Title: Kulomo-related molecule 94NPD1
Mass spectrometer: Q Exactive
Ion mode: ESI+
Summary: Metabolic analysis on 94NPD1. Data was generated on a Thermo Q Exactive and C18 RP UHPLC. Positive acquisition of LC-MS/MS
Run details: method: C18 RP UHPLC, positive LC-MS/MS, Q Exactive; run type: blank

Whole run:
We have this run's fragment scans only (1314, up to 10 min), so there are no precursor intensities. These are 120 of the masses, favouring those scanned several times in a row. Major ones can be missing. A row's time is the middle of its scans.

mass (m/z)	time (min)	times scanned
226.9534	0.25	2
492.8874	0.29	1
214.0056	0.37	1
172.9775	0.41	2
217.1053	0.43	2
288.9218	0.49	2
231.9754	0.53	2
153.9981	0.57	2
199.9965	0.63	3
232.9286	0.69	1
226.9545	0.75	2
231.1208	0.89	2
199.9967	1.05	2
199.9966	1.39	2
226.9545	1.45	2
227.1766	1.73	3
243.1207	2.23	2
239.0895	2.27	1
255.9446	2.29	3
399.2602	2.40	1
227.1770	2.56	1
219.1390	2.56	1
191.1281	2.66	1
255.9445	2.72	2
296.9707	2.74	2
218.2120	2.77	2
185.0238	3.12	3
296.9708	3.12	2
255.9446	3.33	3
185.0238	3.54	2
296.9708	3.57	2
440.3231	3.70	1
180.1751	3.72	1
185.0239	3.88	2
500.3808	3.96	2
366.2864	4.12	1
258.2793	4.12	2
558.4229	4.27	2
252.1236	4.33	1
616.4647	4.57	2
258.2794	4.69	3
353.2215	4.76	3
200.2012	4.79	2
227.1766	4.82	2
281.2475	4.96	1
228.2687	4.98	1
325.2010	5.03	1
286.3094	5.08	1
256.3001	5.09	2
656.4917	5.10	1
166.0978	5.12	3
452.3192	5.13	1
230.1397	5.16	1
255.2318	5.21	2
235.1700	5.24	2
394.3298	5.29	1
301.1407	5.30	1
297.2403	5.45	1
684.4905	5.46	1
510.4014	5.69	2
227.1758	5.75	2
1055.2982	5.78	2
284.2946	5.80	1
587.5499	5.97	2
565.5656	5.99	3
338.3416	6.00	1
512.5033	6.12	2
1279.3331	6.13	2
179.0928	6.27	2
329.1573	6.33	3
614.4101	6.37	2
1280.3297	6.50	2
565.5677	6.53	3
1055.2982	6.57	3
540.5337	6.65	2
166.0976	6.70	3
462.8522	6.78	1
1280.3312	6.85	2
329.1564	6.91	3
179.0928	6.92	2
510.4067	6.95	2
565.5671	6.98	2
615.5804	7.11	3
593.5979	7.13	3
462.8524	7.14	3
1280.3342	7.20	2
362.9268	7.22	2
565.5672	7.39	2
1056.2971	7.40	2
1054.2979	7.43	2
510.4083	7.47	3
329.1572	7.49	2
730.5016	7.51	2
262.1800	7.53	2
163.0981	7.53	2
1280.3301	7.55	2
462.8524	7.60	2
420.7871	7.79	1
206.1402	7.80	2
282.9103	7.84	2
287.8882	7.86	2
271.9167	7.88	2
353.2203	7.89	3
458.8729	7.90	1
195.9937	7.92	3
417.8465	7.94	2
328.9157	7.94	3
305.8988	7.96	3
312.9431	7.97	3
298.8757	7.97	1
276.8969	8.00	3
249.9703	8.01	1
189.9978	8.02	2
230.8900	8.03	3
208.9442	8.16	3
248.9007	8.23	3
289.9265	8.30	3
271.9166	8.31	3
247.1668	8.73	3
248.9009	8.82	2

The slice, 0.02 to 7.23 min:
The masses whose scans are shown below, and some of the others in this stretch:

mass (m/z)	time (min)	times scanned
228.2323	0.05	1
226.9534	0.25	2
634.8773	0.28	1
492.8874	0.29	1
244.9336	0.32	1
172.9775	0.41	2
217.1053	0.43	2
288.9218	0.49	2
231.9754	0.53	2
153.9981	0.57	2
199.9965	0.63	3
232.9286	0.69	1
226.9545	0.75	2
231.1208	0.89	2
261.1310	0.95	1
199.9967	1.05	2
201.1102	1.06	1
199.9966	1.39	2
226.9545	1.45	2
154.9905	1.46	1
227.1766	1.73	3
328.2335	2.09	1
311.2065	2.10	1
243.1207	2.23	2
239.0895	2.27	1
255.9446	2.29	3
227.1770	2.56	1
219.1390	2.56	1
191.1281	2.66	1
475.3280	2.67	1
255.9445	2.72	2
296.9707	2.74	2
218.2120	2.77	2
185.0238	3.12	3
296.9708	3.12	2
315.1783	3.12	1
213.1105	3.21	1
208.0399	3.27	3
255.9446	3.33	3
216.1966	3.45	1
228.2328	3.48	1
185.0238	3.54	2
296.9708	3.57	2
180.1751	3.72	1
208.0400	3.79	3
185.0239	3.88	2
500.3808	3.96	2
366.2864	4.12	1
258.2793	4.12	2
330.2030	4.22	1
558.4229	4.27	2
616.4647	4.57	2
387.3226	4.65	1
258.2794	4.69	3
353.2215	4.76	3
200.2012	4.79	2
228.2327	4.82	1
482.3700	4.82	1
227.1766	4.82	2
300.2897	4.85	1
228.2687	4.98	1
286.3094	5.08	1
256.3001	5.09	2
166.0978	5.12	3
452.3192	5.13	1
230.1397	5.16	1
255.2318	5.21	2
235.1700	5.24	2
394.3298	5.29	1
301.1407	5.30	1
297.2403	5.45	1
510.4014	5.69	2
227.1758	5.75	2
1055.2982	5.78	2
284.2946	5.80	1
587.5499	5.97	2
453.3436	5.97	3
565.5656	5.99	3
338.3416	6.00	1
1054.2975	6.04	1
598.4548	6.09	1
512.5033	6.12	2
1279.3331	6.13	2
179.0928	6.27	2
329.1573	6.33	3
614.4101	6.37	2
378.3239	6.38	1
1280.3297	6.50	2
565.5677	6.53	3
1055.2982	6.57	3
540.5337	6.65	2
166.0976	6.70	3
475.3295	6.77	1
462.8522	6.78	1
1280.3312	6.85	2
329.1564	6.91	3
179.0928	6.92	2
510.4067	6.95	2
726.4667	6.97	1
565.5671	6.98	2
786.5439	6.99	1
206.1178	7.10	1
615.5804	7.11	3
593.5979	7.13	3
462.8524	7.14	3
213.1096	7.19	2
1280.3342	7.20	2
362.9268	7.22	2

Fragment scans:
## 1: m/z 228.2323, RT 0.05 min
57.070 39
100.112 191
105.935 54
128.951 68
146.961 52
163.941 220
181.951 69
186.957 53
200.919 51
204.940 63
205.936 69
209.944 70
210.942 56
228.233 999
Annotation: Tentative composition C14H30NO+. The call may need more than this one scan.

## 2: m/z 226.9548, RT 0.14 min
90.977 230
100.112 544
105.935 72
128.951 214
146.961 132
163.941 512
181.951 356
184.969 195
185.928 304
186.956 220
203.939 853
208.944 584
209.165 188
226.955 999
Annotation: Reads as inorganic or metal-containing ion.

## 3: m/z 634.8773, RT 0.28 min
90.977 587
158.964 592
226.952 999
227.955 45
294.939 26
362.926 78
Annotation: Reads as salt cluster ion.

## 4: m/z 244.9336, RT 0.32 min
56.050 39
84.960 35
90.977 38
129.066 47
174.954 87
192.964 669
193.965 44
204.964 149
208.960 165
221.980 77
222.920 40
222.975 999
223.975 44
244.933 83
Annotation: Reads as inorganic or metal-containing ion.

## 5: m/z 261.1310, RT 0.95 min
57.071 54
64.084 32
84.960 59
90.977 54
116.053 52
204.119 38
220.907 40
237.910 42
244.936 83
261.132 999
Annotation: The ion is C10H22NaO6+. This ion alone may not settle the call.

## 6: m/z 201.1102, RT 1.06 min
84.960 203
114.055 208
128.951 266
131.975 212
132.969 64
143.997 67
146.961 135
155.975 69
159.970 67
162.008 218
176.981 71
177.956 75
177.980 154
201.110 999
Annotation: No confident formula. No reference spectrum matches.

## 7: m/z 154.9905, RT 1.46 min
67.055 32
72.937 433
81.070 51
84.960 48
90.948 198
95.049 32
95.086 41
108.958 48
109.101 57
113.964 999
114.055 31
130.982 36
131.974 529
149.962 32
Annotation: Reads as inorganic or metal-containing ion.

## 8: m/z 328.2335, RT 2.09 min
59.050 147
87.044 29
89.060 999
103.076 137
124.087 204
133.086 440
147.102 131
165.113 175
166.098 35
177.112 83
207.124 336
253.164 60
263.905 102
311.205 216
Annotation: [M+NH4]+ of C14H30O7; best candidate, uncertain: COCCOCCOCCOCCOCCOCCOC. Class: Organooxygen compounds.
Chance of each structure for C14H30O7 [M+NH4]+:
  COCCOCCOCCOCCOCCOCCOC 0.57
  not listed 0.43
Fragment ions:
  59.050 C3H7O+
  89.060 C4H9O2+
  103.076 C5H11O2+
  133.086 C6H13O3+
  147.102 C7H15O3+
  165.113 C7H17O4+
  177.112 C8H17O4+
  253.164 C11H25O6+
  311.205 C14H31O7+

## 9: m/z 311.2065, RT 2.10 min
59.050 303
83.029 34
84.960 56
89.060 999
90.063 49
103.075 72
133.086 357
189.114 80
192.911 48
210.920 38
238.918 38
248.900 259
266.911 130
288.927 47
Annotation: Elutes with scan 8, and together they fit one molecule, C14H30O7, as [M+NH4]+ there and [M+H]+ here. The ion is then C14H31O7+.
Chance of each structure for C14H30O7 [M+H]+:
  COCCOCCOCCOCCOCCOCCOC 0.09
  CC(O)COC(C)COCCOCCOCCOCCO (in silico) 0.03
  not listed 0.88
Fragment ions:
  59.050 C3H7O+
  89.060 C4H9O2+
  103.075 C5H11O2+
  133.086 C6H13O3+

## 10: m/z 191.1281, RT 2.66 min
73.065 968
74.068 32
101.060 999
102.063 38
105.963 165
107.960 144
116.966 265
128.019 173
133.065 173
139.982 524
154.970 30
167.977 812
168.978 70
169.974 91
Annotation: Ion C9H19O4+, likely [M+H]+ of C9H18O4; structure open. Much of the strong signal is not assigned to this ion.

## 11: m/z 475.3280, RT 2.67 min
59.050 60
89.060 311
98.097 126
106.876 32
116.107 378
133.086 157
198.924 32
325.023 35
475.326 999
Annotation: Fragments with one fitting formula: 98.097 C6H12N+, 89.060 C4H9O2+, 59.050 C3H7O+. No confident formula. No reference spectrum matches.

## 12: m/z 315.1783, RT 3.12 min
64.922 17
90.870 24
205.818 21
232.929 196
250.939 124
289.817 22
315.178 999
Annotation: Tentative composition C14H28NaO6+.

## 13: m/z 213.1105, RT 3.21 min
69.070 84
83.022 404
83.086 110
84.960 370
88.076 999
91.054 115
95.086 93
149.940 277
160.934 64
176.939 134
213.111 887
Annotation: Fragments with one fitting formula: 95.086 C7H11+, 91.054 C7H7+, 88.076 C4H10NO+, 83.086 C6H11+, 69.070 C5H9+. No confident formula. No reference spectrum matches.

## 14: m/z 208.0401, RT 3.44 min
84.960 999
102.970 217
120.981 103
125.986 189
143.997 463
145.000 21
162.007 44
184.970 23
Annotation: Probably not a sample metabolite as such: calcium adduct ion, CaC7H10N3O2+.

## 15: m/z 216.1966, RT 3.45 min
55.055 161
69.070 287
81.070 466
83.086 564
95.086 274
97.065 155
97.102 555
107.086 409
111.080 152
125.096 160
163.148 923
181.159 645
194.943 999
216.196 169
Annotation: The ion is C12H26NO2+.
Fragment ions:
  55.055 C4H7+
  69.070 C5H9+
  81.070 C6H9+
  83.086 C6H11+
  95.086 C7H11+
  97.065 C6H9O+
  97.102 C7H13+
  107.086 C8H11+
  111.080 C7H11O+
  163.148 C12H19+
  181.159 C12H21O+
  216.196 C12H26NO2+ precursor

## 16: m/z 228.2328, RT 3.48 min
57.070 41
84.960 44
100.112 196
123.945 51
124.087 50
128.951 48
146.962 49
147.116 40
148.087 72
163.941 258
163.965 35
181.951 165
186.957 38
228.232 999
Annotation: Tentative composition C14H30NO+. This ion alone may not settle the call.

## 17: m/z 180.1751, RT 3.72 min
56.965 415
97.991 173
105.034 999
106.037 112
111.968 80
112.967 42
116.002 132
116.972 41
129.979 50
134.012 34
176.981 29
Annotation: The ion is C12H22N+. Possibly formed in the source. Much of the strong signal is not assigned to this ion.

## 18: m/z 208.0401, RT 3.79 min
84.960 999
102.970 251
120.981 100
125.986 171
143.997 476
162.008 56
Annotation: Probably not a sample metabolite as such: calcium adduct ion, CaC7H10N3O2+.

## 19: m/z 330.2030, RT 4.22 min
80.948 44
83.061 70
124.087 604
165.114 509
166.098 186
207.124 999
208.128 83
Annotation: Fragments with one fitting formula: 83.061 C4H7N2+. Formula candidates: C15H28N3O5+ 0.43. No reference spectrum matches.

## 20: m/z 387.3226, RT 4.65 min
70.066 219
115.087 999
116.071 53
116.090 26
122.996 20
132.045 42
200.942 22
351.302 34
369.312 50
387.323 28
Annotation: Tentatively 3-hydroxyhexadecanoyl ornithine, CCCCCCCCCCCCCC(O)CC(=O)NC(CCCN)C(=O)O or a related isomer (C21H42N2O4, [M+H]+). Class: Carboxylic acids and derivatives.
Fragment ions:
  70.066 C4H8N+
  115.087 C5H11N2O+
  116.071 C5H10NO2+
  132.045 C8H6NO+
  369.312 C21H41N2O3+
  387.323 C21H43N2O4+ precursor

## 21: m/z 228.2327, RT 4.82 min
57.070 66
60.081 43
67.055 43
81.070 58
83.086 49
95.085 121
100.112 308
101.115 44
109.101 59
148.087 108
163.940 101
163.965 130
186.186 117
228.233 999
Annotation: Ion C14H30NO+, likely [M+H]+ of C14H29NO; structure open.
Fragment ions:
  57.070 C4H9+
  60.081 C3H10N+
  67.055 C5H7+
  81.070 C6H9+
  83.086 C6H11+
  95.085 C7H11+
  100.112 C6H14N+
  109.101 C8H13+
  186.186 C11H24NO+
  228.233 C14H30NO+ precursor

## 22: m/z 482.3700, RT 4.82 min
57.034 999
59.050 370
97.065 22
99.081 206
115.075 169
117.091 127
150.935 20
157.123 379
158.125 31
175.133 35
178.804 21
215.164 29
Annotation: Ion C24H52NO8+, likely [M+NH4]+ of C24H48O8; structure open. Class: Organooxygen compounds.
Chance of each structure for C24H48O8 [M+NH4]+:
  C=CCOCC(C)OCC(C)OCC(C)OCC(C)OCC(C)OCC(C)OCC(C)O (in silico) 0.22
  not listed 0.78
Fragment ions:
  57.034 C3H5O+
  59.050 C3H7O+
  99.081 C6H11O+
  115.075 C6H11O2+
  117.091 C6H13O2+
  157.123 C9H17O2+

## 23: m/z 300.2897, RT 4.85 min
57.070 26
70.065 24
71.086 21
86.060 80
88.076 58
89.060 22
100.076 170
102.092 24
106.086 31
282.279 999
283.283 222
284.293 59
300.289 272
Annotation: Tentatively the lipid SPB 18:1;O2 (C18H37NO2, [M+H]+).
Fragment ions:
  86.060 C4H8NO+
  88.076 C4H10NO+
  100.076 C5H10NO+
  282.279 C18H36NO+
  300.289 C18H38NO2+ precursor

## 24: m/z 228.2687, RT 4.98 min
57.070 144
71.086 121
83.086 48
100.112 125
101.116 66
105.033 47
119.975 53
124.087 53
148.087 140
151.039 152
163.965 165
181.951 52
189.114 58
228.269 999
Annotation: Tentative composition C15H34N+.

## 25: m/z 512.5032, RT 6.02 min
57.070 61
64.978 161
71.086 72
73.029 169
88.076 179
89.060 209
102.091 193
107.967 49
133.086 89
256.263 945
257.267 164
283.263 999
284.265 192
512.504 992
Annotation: The ion is C32H66NO3+. A better scan would help confirm this.
Fragment ions:
  57.070 C4H9+
  71.086 C5H11+
  73.029 C3H5O2+
  88.076 C4H10NO+
  102.091 C5H12NO+
  256.263 C16H34NO+
  283.263 C18H35O2+
  512.504 C32H66NO3+ precursor

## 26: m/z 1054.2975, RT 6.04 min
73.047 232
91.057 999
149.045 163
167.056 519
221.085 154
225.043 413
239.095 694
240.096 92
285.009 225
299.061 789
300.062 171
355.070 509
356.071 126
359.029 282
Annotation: Reads as siloxane background ion.

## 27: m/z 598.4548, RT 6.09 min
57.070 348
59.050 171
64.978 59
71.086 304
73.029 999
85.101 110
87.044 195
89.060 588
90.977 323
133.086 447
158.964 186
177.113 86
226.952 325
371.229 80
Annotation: Fragments with one fitting formula: 89.060 C4H9O2+, 87.044 C4H7O2+, 85.101 C6H13+, 73.029 C3H5O2+, 71.086 C5H11+, 59.050 C3H7O+, 57.070 C4H9+. No confident formula. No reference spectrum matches.

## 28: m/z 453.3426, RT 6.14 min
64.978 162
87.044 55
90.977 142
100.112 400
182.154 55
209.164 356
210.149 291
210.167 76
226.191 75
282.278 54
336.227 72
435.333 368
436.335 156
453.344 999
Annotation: Tentative composition C24H45N4O4+.
Fragment ions:
  87.044 C4H7O2+
  100.112 C6H14N+
  182.154 C11H20NO+
  209.164 C12H21N2O+
  210.149 C12H20NO2+
  226.191 C12H24N3O+
  336.227 C18H30N3O3+
  435.333 C24H43N4O3+
  453.344 C24H45N4O4+ precursor

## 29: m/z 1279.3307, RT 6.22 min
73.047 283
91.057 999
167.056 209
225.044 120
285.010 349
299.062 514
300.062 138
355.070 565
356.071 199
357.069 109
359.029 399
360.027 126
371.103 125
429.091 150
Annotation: Reads as siloxane background ion.

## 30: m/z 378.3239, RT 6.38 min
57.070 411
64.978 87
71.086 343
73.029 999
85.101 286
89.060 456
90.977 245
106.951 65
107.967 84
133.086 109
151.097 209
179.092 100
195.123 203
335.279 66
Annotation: Fragments with one fitting formula: 89.060 C4H9O2+, 85.101 C6H13+, 73.029 C3H5O2+, 71.086 C5H11+, 57.070 C4H9+. Formula candidates: C20H44NO5+ 0.27. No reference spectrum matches.

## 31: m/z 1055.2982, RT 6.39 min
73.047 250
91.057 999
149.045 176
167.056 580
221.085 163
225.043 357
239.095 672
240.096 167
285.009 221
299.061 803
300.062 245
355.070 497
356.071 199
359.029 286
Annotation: Reads as siloxane background ion.

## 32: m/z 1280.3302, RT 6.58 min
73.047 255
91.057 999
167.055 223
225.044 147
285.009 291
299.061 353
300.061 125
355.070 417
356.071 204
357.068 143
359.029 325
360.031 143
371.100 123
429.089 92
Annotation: Reads as siloxane background ion.

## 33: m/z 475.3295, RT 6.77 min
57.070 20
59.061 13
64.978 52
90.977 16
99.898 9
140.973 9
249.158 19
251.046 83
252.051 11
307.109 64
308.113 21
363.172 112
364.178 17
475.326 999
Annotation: Fragments with one fitting formula: 59.061 C2H7N2+, 57.070 C4H9+. No confident formula. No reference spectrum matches.

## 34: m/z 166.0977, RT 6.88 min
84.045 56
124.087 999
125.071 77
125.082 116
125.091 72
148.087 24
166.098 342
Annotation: Ion C8H12N3O+, likely [M+H]+ of C8H11N3O; structure open.
Chance of each structure for C8H11N3O [M+H]+:
  N-(2,5-dimethylpyrimidin-4-yl)acetamide, CC(=O)Nc1nc(C)ncc1C (in silico) 0.09
  CC(=O)Nc1cnc(C)nc1C (in silico) 0.04
  CC(=O)Nc1nc(C)cnc1C (in silico) 0.04
  not listed 0.83
Fragment ions:
  84.045 C4H6NO+
  124.087 C6H10N3+
  125.071 C6H9N2O+
  166.098 C8H12N3O+ precursor

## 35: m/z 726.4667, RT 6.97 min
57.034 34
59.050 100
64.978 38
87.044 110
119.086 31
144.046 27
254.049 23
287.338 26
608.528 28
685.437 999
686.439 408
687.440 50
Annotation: Fragments with one fitting formula: 87.044 C4H7O2+, 59.050 C3H7O+. No confident formula. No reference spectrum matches.

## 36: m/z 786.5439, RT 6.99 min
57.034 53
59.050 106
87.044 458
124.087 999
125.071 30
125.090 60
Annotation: Fragments with one fitting formula: 87.044 C4H7O2+, 59.050 C3H7O+, 57.034 C3H5O+. No confident formula. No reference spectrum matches.

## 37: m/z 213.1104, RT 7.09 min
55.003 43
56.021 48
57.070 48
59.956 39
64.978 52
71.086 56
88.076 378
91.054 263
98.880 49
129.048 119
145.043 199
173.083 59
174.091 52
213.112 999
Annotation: Fragments with one fitting formula: 91.054 C7H7+, 88.076 C4H10NO+, 71.086 C5H11+, 57.070 C4H9+. No confident formula. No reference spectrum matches.

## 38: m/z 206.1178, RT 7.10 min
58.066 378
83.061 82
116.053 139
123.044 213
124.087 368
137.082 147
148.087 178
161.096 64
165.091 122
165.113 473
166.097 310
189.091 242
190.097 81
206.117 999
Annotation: Tentative composition C12H16NO2+. The call may need more than this one scan.

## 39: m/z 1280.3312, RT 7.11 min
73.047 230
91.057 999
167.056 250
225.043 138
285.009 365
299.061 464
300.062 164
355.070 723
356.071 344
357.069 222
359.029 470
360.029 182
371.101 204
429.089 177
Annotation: Reads as siloxane background ion.

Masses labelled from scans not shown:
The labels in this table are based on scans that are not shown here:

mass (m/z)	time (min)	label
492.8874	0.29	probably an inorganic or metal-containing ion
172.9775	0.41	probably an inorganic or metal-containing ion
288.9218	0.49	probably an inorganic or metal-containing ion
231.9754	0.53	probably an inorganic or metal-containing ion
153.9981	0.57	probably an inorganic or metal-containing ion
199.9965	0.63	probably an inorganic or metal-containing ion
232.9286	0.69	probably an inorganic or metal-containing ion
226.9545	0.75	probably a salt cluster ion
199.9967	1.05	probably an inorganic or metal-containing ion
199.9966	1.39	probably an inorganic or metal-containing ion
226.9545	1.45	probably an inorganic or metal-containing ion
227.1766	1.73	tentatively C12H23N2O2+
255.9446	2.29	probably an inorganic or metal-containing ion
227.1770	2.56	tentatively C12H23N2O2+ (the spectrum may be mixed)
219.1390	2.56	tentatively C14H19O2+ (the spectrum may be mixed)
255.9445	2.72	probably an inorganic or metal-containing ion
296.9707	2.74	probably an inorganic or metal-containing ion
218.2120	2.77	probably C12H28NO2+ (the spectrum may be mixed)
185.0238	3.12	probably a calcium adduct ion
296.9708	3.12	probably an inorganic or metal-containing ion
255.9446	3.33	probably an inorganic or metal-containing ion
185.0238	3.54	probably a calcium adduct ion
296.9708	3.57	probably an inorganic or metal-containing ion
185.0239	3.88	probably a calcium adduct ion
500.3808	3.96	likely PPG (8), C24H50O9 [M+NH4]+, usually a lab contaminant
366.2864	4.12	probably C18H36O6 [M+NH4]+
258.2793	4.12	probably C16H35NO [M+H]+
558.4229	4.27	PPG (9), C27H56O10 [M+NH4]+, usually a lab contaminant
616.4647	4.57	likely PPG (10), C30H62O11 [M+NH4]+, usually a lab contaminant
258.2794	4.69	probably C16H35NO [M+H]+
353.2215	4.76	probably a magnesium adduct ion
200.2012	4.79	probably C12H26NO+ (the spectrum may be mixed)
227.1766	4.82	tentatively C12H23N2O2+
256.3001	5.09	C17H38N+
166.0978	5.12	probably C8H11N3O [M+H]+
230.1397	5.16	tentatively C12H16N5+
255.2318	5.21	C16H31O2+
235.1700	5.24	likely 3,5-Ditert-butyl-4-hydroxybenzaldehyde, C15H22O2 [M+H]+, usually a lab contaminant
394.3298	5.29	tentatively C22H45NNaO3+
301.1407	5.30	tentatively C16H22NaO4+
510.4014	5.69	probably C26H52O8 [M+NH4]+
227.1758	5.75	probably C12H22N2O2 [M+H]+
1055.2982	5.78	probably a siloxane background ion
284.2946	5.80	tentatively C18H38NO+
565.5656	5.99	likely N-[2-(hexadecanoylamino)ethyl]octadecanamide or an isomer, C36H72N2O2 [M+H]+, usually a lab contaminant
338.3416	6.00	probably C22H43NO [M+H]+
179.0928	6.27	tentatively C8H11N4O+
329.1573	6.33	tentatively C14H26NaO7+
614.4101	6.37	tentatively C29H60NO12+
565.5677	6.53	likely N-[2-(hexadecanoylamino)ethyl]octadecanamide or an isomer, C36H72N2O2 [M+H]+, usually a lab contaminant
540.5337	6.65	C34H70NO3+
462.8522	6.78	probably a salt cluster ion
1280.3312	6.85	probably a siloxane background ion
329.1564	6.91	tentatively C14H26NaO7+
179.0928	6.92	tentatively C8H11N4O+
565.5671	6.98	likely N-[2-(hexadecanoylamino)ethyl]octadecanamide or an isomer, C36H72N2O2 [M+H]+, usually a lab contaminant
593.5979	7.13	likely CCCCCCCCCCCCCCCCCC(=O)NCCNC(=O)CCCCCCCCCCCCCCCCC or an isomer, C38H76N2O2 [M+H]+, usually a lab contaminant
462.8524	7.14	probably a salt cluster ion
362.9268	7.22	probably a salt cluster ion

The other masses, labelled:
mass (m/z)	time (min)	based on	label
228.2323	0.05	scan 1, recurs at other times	tentatively C14H30NO+ (perhaps background, or a peak's tail)
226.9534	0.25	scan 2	probably an inorganic or metal-containing ion
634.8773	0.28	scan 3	probably a salt cluster ion
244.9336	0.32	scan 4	probably an inorganic or metal-containing ion
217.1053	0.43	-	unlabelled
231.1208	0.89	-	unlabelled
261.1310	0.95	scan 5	probably C10H22NaO6+
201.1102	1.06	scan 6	unlabelled
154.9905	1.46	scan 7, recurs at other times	probably an inorganic or metal-containing ion (perhaps background, or a peak's tail)
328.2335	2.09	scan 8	tentatively COCCOCCOCCOCCOCCOCCOC, C14H30O7 [M+NH4]+, usually a lab contaminant
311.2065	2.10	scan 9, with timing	probably [M+H]+ of the molecule that gives 328.2335 (tentatively COCCOCCOCCOCCOCCOCCOC), usually a lab contaminant
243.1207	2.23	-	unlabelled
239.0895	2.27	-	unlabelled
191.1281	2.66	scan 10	probably C9H18O4 [M+H]+ (the spectrum may be mixed)
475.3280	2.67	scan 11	unlabelled
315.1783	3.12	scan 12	tentatively C14H28NaO6+
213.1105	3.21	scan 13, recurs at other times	unlabelled (perhaps background, or a peak's tail)
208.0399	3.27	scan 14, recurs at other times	probably a calcium adduct ion (perhaps background, or a peak's tail)
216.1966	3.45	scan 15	C12H26NO2+
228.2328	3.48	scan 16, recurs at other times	tentatively C14H30NO+ (perhaps background, or a peak's tail)
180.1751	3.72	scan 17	probably C12H22N+ (the spectrum may be mixed)
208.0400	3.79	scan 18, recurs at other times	probably a calcium adduct ion (perhaps background, or a peak's tail)
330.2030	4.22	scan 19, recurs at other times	unlabelled (perhaps background, or a peak's tail)
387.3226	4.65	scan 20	tentatively 3-hydroxyhexadecanoyl ornithine or an isomer, C21H42N2O4 [M+H]+
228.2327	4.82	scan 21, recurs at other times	probably C14H29NO [M+H]+ (perhaps background, or a peak's tail)
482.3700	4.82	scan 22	probably C24H48O8 [M+NH4]+
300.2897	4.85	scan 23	tentatively SPB 18:1;O2, C18H37NO2 [M+H]+
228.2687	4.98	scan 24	tentatively C15H34N+
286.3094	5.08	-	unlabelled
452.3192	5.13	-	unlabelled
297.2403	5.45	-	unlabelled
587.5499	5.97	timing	probably [M+Na]+ of the molecule that gives 565.5656 (likely N-[2-(hexadecanoylamino)ethyl]octadecanamide or an isomer), usually a lab contaminant
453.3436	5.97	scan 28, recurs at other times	tentatively C24H45N4O4+ (perhaps background, or a peak's tail)
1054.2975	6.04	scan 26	probably a siloxane background ion
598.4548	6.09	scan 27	unlabelled
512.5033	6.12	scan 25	probably C32H66NO3+
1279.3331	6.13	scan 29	probably a siloxane background ion
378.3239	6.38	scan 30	unlabelled
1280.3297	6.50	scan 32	probably a siloxane background ion
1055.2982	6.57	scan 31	probably a siloxane background ion
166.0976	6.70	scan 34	probably C8H11N3O [M+H]+
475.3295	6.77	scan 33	unlabelled
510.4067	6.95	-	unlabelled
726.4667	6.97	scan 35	unlabelled
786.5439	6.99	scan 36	unlabelled
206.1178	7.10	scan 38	tentatively C12H16NO2+
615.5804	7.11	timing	probably [M+Na]+ of the molecule that gives 593.5979 (C38H76N2O2), usually a lab contaminant
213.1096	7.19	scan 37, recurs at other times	unlabelled (perhaps background, or a peak's tail)
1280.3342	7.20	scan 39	probably a siloxane background ion

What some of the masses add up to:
- At 2.09 min, 2 masses probably come from one molecule, tentatively COCCOCCOCCOCCOCCOCCOC (C14H30O7), usually a lab contaminant: 328.2335 [M+NH4]+ and 311.2065 [M+H]+.
- At 5.99 min, 2 masses probably come from one molecule, likely N-[2-(hexadecanoylamino)ethyl]octadecanamide or an isomer (C36H72N2O2), usually a lab contaminant: 565.5656 [M+H]+ and 587.5499 [M+Na]+.
- At 7.13 min, 2 masses probably come from one molecule, likely CCCCCCCCCCCCCCCCCC(=O)NCCNC(=O)CCCCCCCCCCCCCCCCC or an isomer (C38H76N2O2), usually a lab contaminant: 593.5979 [M+H]+ and 615.5804 [M+Na]+.